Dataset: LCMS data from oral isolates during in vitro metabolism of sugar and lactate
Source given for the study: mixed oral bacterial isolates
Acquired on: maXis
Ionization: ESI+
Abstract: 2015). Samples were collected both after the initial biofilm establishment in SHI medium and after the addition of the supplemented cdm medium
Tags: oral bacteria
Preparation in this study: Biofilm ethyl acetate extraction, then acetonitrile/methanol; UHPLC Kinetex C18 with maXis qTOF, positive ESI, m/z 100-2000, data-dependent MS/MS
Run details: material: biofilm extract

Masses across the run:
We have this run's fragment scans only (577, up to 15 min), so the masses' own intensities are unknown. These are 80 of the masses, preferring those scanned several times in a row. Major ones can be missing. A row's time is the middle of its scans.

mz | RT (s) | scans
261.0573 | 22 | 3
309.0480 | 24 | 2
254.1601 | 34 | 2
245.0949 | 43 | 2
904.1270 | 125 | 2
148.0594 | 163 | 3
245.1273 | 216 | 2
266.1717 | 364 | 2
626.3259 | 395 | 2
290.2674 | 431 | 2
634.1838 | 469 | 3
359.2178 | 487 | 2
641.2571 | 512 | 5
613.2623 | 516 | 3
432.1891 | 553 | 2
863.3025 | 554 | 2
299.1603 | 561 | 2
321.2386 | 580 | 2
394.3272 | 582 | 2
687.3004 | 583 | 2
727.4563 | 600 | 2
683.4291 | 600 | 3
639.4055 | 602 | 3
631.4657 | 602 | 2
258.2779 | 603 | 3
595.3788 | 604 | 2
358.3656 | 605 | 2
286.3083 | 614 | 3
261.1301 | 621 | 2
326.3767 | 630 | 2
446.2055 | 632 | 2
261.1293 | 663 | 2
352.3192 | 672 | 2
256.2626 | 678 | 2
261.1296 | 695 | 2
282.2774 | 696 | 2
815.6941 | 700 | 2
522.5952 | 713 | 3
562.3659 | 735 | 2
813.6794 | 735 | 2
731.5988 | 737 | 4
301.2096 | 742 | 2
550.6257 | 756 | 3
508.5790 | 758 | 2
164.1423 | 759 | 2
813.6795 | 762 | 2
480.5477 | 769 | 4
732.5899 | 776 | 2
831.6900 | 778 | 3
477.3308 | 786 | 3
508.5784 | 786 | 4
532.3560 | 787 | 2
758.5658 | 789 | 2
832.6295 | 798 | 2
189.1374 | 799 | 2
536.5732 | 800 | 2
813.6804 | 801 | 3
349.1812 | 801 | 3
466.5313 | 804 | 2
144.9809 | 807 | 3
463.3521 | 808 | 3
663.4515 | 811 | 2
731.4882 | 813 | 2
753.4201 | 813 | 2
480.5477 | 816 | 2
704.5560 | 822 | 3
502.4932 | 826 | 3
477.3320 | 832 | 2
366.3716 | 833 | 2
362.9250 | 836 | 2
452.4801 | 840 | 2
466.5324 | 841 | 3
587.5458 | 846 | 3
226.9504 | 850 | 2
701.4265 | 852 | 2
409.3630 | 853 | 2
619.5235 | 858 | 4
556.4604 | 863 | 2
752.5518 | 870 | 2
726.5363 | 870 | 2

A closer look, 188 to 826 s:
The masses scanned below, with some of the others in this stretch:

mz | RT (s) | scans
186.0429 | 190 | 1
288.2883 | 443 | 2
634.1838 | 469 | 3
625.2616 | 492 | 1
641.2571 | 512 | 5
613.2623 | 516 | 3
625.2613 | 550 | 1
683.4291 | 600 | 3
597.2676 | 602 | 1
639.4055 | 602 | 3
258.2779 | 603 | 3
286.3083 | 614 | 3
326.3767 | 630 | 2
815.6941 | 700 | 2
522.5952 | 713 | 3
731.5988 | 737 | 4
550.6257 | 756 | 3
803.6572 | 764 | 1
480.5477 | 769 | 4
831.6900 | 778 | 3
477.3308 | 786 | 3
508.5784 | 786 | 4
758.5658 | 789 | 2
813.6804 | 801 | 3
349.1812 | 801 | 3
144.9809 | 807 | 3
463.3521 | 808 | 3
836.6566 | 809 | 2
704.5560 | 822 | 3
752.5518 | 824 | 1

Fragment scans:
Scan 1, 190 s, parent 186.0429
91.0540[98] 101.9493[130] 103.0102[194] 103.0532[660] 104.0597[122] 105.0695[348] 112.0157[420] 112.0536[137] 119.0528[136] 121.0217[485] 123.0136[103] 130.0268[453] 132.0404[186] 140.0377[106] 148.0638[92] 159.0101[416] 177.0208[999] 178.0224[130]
Losses from the precursor: CH2O2 to 140.0377.

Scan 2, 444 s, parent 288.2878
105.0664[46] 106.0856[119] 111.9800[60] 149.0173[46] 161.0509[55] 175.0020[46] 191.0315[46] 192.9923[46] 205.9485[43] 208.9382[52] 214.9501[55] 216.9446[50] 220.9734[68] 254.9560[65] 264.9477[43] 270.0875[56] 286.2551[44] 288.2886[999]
Small ions: 106.0856 C4H12NO2+.

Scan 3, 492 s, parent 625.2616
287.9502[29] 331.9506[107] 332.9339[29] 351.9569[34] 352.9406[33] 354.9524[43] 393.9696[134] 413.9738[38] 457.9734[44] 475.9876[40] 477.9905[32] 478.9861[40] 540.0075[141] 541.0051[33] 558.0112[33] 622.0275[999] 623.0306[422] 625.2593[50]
Best ion formula, uncertain: C36H37N2O8+. Some main peaks are unassigned, so the spectrum may be mixed.

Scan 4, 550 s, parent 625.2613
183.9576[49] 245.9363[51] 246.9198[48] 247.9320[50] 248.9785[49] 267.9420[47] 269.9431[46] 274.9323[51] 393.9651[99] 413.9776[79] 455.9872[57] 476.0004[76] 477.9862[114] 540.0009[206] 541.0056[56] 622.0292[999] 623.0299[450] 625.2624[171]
Best ion formula, uncertain: C36H37N2O8+. Some main peaks are unassigned, so the spectrum may be mixed.

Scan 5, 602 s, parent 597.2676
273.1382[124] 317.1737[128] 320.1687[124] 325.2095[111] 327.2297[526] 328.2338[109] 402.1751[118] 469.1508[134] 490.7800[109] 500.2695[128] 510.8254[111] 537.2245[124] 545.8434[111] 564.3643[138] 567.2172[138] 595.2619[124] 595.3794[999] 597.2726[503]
No annotation.

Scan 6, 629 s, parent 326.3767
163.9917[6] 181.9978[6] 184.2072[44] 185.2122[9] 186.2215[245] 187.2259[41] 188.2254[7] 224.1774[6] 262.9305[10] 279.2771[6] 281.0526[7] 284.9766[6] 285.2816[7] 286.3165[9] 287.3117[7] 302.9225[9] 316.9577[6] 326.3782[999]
[M]+ of C22H48N; a weak lead is Didecyl-dimethylammonium, CCCCCCCCCC[N+](C)(C)CCCCCCCCCC or something close to it. This scan alone may not settle the call. (p = 0.58).
Candidates for C22H48N [M]+, with the chance of each: Didecyl-dimethylammonium, CCCCCCCCCC[N+](C)(C)CCCCCCCCCC 0.31 | none of these 0.69
Assigned peaks: 184.2072: C12H26N+ | 186.2215: C12H28N+ | 326.3782: precursor

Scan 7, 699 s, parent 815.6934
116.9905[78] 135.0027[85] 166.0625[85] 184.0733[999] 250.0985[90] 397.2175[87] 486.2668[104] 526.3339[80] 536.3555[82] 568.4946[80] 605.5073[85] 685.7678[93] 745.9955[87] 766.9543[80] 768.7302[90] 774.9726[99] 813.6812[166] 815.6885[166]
Best ion formula, uncertain: C47H96N2O6P+. This scan alone may not settle the call. (p = 0.65).
Assigned peaks: 166.0625: C5H13NO3P+ | 605.5073: C33H70N2O5P+ | 815.6885: precursor

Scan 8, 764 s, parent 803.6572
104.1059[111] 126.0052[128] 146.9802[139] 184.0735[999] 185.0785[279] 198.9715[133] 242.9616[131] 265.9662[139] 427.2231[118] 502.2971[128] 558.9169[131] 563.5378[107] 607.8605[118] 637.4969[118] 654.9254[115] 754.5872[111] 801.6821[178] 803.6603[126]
Best ion formula, uncertain: C45H92N2O7P+. This scan alone may not settle the call.

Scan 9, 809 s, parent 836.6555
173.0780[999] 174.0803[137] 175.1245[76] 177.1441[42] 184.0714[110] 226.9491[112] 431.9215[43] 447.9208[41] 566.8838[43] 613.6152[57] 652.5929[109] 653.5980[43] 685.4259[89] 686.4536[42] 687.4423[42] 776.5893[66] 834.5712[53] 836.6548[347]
Tentatively the lipid HexCer 41:1;O3 (C47H91NO9, [M+Na]+). This ion alone may not settle the call. (p = 0.52).
Assigned peaks: 173.0780: C6H14NaO4+ | 613.6152: C39H81O4+ | 836.6548: precursor

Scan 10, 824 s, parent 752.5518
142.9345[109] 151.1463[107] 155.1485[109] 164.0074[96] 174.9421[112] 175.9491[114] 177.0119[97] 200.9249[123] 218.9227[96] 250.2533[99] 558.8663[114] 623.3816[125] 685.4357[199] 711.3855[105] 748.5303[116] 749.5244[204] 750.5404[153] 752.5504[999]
Best ion formula, uncertain: C41H80NNaO7P+. This ion alone may not settle the call.

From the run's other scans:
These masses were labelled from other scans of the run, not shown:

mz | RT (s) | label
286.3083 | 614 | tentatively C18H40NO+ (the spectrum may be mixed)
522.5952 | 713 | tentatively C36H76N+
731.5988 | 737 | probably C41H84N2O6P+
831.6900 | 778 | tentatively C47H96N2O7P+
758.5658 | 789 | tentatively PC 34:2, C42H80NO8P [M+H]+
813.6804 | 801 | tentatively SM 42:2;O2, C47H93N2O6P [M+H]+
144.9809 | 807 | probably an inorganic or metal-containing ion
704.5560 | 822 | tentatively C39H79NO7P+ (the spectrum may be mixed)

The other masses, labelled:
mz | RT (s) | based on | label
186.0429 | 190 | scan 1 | unknown
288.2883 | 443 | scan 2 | unknown
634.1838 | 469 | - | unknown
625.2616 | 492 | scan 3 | tentatively C36H37N2O8+ (the spectrum may be mixed)
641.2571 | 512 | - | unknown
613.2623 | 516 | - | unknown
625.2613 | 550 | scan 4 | tentatively C36H37N2O8+ (the spectrum may be mixed)
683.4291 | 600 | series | likely an ethoxylated polymer, in a series 44.026 Da apart in neutral mass
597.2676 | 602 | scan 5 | unknown
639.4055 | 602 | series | likely an ethoxylated polymer, in a series 44.026 Da apart in neutral mass
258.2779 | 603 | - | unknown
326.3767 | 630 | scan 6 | tentatively Didecyl-dimethylammonium or an isomer, C22H48N [M]+, usually a lab contaminant
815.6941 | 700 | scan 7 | tentatively C47H96N2O6P+
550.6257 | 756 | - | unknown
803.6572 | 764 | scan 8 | tentatively C45H92N2O7P+
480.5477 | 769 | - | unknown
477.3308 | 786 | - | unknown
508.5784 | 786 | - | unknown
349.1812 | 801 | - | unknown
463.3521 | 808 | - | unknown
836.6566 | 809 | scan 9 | tentatively HexCer 41:1;O3, C47H91NO9 [M+Na]+
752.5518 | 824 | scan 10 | tentatively C41H80NNaO7P+